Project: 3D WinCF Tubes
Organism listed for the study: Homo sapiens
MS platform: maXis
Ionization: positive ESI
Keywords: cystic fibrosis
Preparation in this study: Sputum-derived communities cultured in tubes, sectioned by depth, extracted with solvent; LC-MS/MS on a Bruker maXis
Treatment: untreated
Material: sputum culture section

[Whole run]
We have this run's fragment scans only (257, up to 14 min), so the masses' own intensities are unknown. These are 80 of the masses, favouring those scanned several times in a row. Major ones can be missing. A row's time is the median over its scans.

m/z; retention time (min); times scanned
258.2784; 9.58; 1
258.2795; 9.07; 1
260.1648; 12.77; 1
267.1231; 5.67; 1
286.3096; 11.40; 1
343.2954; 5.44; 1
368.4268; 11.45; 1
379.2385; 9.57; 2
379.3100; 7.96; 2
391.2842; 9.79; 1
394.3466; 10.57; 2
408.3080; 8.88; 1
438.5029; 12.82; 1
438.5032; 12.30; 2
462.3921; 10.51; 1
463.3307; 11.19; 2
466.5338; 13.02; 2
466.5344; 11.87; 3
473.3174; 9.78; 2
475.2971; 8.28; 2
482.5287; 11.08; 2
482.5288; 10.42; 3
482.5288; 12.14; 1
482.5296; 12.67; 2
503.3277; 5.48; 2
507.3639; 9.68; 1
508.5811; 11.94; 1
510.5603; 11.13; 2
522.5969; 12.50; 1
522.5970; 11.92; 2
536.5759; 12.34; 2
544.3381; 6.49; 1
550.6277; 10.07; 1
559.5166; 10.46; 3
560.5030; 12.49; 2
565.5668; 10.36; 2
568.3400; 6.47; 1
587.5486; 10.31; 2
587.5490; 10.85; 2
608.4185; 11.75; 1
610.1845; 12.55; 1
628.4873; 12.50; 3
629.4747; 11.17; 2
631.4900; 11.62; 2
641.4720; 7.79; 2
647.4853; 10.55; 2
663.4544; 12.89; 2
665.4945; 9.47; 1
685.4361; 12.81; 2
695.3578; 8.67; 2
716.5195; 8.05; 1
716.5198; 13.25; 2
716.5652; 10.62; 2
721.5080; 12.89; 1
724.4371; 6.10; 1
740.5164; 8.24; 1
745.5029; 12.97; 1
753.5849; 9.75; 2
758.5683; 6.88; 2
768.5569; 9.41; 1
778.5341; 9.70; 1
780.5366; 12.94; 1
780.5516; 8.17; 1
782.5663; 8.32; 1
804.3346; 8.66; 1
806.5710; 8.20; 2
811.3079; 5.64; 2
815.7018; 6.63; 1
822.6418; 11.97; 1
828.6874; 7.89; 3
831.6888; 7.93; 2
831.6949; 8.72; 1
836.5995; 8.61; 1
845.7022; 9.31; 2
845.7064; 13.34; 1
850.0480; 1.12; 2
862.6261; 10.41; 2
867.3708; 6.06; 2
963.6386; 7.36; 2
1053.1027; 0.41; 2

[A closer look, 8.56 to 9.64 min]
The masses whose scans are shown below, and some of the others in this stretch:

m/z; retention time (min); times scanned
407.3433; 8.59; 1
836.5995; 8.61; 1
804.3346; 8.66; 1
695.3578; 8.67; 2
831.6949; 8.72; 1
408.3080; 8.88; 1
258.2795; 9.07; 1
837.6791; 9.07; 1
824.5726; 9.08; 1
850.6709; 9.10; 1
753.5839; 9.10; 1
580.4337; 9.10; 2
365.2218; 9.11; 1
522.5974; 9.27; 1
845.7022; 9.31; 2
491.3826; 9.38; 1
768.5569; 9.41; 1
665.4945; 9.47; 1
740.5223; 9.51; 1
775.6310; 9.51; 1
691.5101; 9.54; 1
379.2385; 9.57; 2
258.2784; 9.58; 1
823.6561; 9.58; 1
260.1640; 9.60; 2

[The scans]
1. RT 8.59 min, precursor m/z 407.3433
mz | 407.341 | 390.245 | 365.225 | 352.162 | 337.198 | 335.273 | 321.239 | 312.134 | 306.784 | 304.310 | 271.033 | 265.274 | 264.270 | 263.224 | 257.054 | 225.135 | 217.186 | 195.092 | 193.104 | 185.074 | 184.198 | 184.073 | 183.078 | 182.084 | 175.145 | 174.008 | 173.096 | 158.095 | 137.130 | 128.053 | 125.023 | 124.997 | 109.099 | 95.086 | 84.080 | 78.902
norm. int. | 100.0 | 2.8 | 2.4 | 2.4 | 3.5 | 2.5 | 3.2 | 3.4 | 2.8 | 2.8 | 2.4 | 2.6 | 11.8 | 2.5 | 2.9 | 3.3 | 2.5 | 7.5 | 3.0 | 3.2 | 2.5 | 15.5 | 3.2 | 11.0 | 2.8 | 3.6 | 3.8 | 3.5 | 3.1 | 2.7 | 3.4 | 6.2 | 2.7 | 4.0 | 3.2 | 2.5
By mass alone: 95.086 C7H11+, 84.080 C5H10N+. Often a marker: 84.080 (lysine or pipecolate immonium); isomers are possible.

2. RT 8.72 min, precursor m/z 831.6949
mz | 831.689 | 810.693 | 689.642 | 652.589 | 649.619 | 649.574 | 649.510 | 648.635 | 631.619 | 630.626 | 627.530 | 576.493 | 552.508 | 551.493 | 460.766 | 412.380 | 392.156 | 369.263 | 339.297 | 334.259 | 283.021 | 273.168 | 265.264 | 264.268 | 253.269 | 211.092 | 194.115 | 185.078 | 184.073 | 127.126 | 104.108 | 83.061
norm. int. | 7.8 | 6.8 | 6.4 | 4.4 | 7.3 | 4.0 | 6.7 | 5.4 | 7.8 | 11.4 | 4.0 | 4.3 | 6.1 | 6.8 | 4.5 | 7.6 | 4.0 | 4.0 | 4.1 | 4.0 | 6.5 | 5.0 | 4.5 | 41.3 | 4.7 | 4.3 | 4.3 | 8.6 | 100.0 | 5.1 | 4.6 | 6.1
Tentative composition C47H96N2O7P+. (p = 0.75).
Assigned peaks:
83.061 C4H7N2+
194.115 C11H16NO2+
264.268 C18H34N+
265.264 C17H33N2+
339.297 C20H39N2O2+
649.510 C36H74O7P+ (C11H22N2 lost)
831.689 C47H96N2O7P+ (precursor)

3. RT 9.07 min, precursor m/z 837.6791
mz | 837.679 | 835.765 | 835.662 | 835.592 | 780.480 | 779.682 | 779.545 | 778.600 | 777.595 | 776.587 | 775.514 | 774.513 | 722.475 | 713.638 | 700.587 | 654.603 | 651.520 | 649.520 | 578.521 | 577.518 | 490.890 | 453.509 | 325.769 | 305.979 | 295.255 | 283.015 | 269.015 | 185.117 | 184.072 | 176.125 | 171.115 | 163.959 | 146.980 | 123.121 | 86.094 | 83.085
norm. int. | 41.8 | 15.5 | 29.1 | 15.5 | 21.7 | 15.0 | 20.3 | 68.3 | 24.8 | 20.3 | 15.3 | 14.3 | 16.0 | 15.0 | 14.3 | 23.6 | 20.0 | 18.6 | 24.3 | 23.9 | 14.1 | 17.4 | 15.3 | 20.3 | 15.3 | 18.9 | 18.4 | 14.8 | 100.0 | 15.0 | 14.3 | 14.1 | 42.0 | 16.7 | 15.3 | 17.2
Tentative composition C49H94N2O6P+. A better scan would help confirm this.

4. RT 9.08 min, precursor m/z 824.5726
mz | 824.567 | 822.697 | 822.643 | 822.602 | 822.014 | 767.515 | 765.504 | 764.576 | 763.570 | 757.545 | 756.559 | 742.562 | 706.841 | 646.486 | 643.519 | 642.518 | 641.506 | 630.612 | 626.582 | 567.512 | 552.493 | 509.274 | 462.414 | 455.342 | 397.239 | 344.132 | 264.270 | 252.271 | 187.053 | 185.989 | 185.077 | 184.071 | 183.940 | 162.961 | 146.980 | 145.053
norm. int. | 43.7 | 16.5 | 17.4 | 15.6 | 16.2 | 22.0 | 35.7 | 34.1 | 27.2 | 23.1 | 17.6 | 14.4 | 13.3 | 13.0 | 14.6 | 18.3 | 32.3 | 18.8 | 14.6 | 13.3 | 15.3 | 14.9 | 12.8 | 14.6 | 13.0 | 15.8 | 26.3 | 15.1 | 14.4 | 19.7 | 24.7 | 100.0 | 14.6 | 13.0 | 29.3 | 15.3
Tentative composition C44H84NNaO9P+. A better scan would help confirm this. (p = 0.70).
Assigned peaks:
183.940 C3NNaO5P+
765.504 C41H75NaO9P+ (C3H9N lost)
767.515 C41H77NaO9P+ (C3H7N lost)
824.567 C44H84NNaO9P+ (precursor)

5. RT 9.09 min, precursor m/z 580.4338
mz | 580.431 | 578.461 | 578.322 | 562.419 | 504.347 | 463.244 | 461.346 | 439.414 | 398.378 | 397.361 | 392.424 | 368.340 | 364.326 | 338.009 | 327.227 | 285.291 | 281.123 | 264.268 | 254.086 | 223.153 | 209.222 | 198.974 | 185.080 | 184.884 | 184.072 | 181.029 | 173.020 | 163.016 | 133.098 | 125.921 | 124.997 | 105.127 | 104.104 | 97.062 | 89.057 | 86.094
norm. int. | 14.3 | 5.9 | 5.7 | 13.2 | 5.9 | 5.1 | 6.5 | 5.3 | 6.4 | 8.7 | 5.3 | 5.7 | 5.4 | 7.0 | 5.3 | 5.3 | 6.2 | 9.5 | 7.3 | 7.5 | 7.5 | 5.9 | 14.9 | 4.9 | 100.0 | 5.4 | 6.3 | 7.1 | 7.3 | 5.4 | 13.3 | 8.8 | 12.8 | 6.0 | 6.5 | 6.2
Ion formula C30H63NO7P+; adduct and structure open. (p = 0.99). Likely class: Glycerophospholipids.
Assigned peaks:
173.020 C3H10O6P+
185.080 C9H13O4+
264.268 C18H34N+
327.227 C15H36O5P+
392.424 C27H54N+ (C3H9O7P lost)
398.378 C28H48N+
439.414 C28H55O3+ (C2H8NO4P lost)
562.419 C30H61NO6P+ (H2O lost)
580.431 C30H63NO7P+ (precursor)

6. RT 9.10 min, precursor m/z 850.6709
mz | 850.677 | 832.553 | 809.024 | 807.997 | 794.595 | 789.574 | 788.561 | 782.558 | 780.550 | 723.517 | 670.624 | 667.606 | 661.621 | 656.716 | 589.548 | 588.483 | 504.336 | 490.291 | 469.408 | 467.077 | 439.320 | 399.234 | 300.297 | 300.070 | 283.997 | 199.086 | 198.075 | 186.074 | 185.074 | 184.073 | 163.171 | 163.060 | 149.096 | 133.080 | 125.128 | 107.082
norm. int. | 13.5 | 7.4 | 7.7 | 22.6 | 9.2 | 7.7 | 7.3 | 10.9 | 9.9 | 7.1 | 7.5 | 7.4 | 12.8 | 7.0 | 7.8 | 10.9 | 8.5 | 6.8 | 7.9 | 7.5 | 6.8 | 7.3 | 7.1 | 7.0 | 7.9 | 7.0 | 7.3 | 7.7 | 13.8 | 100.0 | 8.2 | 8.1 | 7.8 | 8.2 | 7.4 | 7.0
Level 3: PC O-42:5 | C50H92NO7P | [M+H]+. Only the total of carbons and double bonds is known.
Assigned peaks:
149.096 C10H13O+
198.075 C9H12NO4+
490.291 C24H45NO7P+

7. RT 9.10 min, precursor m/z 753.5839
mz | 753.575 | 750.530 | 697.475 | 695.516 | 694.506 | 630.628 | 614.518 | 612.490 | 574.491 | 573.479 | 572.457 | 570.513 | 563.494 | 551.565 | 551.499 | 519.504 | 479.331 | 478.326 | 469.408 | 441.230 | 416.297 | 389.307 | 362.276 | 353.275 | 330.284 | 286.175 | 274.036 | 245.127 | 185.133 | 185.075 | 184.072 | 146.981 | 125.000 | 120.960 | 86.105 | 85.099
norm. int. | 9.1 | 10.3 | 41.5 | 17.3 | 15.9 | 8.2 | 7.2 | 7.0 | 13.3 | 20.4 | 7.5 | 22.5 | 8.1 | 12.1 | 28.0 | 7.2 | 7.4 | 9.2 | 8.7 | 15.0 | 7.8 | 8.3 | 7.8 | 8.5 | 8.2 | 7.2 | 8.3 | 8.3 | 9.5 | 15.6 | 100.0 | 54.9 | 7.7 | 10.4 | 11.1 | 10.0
Tentative composition C41H83N2NaO6P+. (p = 0.67).
Assigned peaks:
185.133 C14H17+
353.275 C18H38N2NaO3+
694.506 C38H74NNaO6P+ (C3H9N lost)

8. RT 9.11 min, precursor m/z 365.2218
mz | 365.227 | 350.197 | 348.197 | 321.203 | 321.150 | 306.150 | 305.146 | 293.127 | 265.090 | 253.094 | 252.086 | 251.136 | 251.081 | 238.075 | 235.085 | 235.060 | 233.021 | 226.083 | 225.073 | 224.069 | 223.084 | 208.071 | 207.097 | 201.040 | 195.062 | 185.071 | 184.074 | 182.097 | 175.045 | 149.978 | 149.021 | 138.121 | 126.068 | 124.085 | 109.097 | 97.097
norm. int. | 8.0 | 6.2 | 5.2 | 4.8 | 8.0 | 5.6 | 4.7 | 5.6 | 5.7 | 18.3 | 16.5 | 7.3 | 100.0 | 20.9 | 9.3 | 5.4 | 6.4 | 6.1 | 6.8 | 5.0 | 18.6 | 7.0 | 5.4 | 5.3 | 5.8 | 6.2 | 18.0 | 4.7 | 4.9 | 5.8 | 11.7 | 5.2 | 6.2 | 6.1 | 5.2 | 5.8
C23H29N2O2+; most likely C23H28N2O2 as [M+H]+. No structure assigned. (p = 0.95).
Candidates for C23H28N2O2 [M+H]+, with the chance of each:
CCCCCNc1ccc(NCCCC)c2c1C(=O)c1ccccc1C2=O (in silico): 5%
CCCCNc1ccc(N(C)CCCC)c2c1C(=O)c1ccccc1C2=O (in silico): 4%
1-(butylamino)-4-(3-methylbutylamino)anthracene-9,10-dione, CCCCNc1ccc(NCCC(C)C)c2c1C(=O)c1ccccc1C2=O: 4%
something else: 87%
Assigned peaks:
182.097 C13H12N+ (C10H17NO2 lost)
185.071 C11H9N2O+ (C12H20O lost)
224.069 C14H10NO2+ (C9H19N lost)
235.085 C15H11N2O+ (C8H18O lost)
251.081 C15H11N2O2+ (C8H18 lost)
293.127 C18H17N2O2+ (C5H12 lost)
306.150 C20H20NO2+ (C3H9N lost)
348.197 C23H26NO2+ (NH3 lost)

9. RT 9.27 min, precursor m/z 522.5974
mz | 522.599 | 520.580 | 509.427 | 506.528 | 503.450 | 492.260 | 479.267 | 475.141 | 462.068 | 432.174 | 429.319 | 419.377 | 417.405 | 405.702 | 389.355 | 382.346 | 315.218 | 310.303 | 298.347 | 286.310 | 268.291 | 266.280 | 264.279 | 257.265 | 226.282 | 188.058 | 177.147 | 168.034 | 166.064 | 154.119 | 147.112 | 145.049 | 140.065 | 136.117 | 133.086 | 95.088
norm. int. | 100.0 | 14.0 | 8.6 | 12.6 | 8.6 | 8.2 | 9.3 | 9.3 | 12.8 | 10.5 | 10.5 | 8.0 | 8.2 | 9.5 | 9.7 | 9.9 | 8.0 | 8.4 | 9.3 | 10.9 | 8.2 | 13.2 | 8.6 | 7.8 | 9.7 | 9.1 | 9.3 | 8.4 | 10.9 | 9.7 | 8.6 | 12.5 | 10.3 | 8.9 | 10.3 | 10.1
Tentative composition C36H76N+.

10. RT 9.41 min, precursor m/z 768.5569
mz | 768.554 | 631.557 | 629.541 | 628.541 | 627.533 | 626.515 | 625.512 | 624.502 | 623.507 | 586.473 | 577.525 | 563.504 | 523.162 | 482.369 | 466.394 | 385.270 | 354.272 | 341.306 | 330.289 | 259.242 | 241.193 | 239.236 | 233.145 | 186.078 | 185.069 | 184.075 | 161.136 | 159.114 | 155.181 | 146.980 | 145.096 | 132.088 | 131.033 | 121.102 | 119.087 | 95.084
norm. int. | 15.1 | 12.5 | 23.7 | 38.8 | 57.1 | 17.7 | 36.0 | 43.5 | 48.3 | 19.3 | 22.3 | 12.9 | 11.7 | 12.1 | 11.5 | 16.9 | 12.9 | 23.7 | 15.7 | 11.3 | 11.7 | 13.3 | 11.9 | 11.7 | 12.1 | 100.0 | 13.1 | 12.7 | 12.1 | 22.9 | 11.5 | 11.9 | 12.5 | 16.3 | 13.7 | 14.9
Tentative composition C43H79NO8P+. (p = 0.75).
Assigned peaks:
95.084 C7H11+
131.033 C5H7O4+
239.236 C16H31O+
241.193 C18H25+
259.242 C19H31+
341.306 C21H41O3+
563.504 C36H67O4+
577.525 C34H74O4P+ (C9H5NO4 lost)
627.533 C41H71O4+ (C2H8NO4P lost)
628.541 C37H75NO4P+ (C6H4O4 lost)
768.554 C43H79NO8P+ (precursor)

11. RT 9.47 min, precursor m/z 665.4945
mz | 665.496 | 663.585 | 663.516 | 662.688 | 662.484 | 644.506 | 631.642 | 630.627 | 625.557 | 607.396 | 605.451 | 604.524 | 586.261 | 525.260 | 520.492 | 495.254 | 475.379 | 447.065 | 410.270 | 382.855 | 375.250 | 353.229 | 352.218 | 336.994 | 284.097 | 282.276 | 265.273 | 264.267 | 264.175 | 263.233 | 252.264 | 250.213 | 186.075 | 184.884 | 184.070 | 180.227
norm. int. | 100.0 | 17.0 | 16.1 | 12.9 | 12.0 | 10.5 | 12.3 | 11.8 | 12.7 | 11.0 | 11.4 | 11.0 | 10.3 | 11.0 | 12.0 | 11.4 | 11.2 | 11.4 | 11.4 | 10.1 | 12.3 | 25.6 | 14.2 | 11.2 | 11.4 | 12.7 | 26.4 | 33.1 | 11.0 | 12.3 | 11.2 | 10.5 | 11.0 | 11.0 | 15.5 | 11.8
Tentative composition C35H71NO8P+. The selected precursor is its M+1 isotope peak.

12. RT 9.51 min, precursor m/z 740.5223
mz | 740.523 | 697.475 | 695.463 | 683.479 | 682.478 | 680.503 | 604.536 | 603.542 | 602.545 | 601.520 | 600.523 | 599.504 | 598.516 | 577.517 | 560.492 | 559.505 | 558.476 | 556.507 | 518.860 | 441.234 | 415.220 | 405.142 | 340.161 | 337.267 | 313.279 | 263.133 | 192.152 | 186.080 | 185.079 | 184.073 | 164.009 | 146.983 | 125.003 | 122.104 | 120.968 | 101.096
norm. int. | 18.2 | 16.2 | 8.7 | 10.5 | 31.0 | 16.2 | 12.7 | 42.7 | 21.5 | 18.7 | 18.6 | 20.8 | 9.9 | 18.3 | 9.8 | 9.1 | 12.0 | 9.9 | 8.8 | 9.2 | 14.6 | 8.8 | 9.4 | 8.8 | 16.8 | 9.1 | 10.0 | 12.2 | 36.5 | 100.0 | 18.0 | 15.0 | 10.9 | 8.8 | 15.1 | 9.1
Tentative composition C41H75NO8P+. (p = 0.83). Likely class: Glycerophospholipids.
Assigned peaks:
101.096 C6H13O+
120.968 C2H2O4P+
146.983 C4H4O4P+
164.009 C4H7NO4P+
415.220 C21H36O6P+
556.507 C37H66NO2+ (C4H9O6P lost)
559.505 C37H67O3+ (C4H8NO5P lost)
577.517 C37H69O4+ (C4H6NO4P lost)
598.516 C39H68NO3+ (C2H7O5P lost)
599.504 C39H67O4+ (C2H8NO4P lost)
601.520 C39H69O4+ (C2H6NO4P lost)
682.478 C38H69NO7P+ (C3H6O lost)
695.463 C39H68O8P+ (C2H7N lost)
697.475 C39H70O8P+ (C2H5N lost)
740.523 C41H75NO8P+ (precursor)

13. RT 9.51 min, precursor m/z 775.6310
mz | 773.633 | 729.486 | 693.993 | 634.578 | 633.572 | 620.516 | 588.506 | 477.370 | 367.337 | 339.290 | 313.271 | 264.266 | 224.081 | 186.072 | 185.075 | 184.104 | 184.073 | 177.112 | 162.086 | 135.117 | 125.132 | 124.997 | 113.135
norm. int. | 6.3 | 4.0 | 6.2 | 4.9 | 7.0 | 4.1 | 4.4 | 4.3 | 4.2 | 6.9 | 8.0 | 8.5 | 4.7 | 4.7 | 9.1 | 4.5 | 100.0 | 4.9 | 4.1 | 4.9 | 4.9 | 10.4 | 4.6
C43H88N2O7P+; most likely C43H87N2O7P as [M+H]+. No structure assigned. (p = 0.84).
Assigned peaks:
124.997 C4HN2O3+
125.132 C9H17+
135.117 C10H15+
264.266 C18H34N+
313.271 C19H37O3+
367.337 C27H43+
477.370 C26H54O5P+
634.578 C40H76NO4+

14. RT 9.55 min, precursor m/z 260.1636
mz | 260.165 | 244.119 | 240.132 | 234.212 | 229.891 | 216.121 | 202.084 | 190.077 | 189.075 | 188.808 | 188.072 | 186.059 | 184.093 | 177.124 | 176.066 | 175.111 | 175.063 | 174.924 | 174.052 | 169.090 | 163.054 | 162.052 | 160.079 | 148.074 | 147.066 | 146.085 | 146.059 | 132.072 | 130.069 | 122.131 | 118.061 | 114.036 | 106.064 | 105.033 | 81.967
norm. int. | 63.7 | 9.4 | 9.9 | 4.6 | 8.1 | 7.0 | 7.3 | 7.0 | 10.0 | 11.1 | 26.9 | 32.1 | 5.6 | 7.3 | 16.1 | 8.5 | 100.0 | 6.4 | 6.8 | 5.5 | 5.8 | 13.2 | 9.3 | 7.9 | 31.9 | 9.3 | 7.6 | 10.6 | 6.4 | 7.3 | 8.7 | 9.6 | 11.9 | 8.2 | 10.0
C16H22NO2+; most likely C16H21NO2 as [M+H]+. No structure assigned. (p = 0.97).
Candidates for C16H21NO2 [M+H]+, with the chance of each:
2-heptyl-3-hydroxy-4(1H)-Quinolone, CCCCCCCc1nc2ccccc2c(O)c1O: 15%
something else: 85%
Assigned peaks:
105.033 C7H5O+ (C9H17NO lost)
106.064 C7H8N+ (C9H14O2 lost)
146.059 C9H8NO+ (C7H14O lost)
175.111 C12H15O+ (C4H7NO lost)
202.084 C12H12NO2+ (C4H10 lost)
260.165 C16H22NO2+ (precursor)

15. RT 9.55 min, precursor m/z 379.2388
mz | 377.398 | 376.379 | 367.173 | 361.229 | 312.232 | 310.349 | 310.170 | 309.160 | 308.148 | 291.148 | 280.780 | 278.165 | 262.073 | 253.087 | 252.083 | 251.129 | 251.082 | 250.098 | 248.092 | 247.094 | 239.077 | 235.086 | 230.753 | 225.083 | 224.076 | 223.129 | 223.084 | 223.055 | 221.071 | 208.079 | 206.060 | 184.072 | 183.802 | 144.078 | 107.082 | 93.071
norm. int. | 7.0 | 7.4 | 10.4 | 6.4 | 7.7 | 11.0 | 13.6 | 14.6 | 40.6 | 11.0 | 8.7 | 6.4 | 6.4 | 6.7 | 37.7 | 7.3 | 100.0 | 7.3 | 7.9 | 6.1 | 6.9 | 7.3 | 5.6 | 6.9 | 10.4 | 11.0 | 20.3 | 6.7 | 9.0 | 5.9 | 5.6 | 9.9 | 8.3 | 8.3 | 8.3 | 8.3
C24H31N2O2+; most likely C24H30N2O2 as [M+H]+. No structure assigned. (p = 0.95).
Candidates for C24H30N2O2 [M+H]+, with the chance of each:
1,4-bis(pentylamino)anthracene-9,10-dione, CCCCCNc1ccc(NCCCCC)c2c1C(=O)c1ccccc1C2=O: 38%
1,5-bis(pentylamino)anthracene-9,10-dione, CCCCCNc1cccc2c1C(=O)c1cccc(NCCCCC)c1C2=O: 4%
something else: 58%
Assigned peaks:
93.071 C7H9+
107.082 C3H11N2O2+
206.060 C14H8NO+ (C10H23NO lost)
221.071 C14H9N2O+ (C10H22O lost)
223.084 C14H11N2O+ (C10H20O lost)
235.086 C15H11N2O+ (C9H20O lost)
251.082 C15H11N2O2+ (C9H20 lost)
291.148 C19H19N2O+ (C5H12O lost)
309.160 C19H21N2O2+ (C5H10 lost)
312.232 C21H30NO+ (C3HNO lost)
361.229 C24H29N2O+ (H2O lost)

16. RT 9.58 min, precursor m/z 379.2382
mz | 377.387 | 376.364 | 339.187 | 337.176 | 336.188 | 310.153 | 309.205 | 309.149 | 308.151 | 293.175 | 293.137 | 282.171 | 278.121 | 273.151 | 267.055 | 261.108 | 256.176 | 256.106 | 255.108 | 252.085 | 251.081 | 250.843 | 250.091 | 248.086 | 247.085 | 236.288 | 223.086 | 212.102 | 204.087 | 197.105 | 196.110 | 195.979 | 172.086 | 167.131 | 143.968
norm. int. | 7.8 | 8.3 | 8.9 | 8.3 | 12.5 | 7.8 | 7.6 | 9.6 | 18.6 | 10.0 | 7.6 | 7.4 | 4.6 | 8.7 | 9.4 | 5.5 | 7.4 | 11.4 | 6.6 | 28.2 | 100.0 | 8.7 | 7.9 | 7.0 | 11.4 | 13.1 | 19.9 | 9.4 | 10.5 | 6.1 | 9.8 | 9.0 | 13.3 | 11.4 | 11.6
C24H31N2O2+; most likely C24H30N2O2 as [M+H]+. No structure assigned. (p = 0.95).
Candidates for C24H30N2O2 [M+H]+, with the chance of each:
1,4-bis(pentylamino)anthracene-9,10-dione, CCCCCNc1ccc(NCCCCC)c2c1C(=O)c1ccccc1C2=O: 19%
CCCCCNc1ccc(NCCC(C)C)c2c1C(=O)c1ccccc1C2=O (in silico): 5%
something else: 76%
Assigned peaks:
196.110 C14H14N+ (C10H17NO2 lost)
197.105 C13H13N2+ (C11H18O2 lost)
223.086 C14H11N2O+ (C10H20O lost)
251.081 C15H11N2O2+ (C9H20 lost)

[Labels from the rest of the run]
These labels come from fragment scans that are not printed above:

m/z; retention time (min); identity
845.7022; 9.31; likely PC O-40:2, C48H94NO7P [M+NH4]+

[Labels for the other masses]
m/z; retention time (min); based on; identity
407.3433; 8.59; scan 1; no label
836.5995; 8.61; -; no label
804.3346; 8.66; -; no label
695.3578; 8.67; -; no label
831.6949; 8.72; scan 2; tentatively C47H96N2O7P+
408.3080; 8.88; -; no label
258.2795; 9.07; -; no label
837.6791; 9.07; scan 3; tentatively C49H94N2O6P+
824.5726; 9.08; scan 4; tentatively C44H84NNaO9P+
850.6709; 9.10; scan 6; PC O-42:5, C50H92NO7P [M+H]+
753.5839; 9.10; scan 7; tentatively C41H83N2NaO6P+
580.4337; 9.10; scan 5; C30H63NO7P+
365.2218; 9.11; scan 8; probably C23H28N2O2 [M+H]+
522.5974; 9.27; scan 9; tentatively C36H76N+
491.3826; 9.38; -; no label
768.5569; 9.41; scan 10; tentatively C43H79NO8P+
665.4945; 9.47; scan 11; perhaps an isotope peak of C35H71NO8P+
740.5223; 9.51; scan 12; tentatively C41H75NO8P+
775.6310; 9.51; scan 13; probably C43H87N2O7P [M+H]+
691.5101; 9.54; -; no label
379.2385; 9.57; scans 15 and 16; probably C24H30N2O2 [M+H]+
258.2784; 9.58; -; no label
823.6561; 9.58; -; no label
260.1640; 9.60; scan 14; probably C16H21NO2 [M+H]+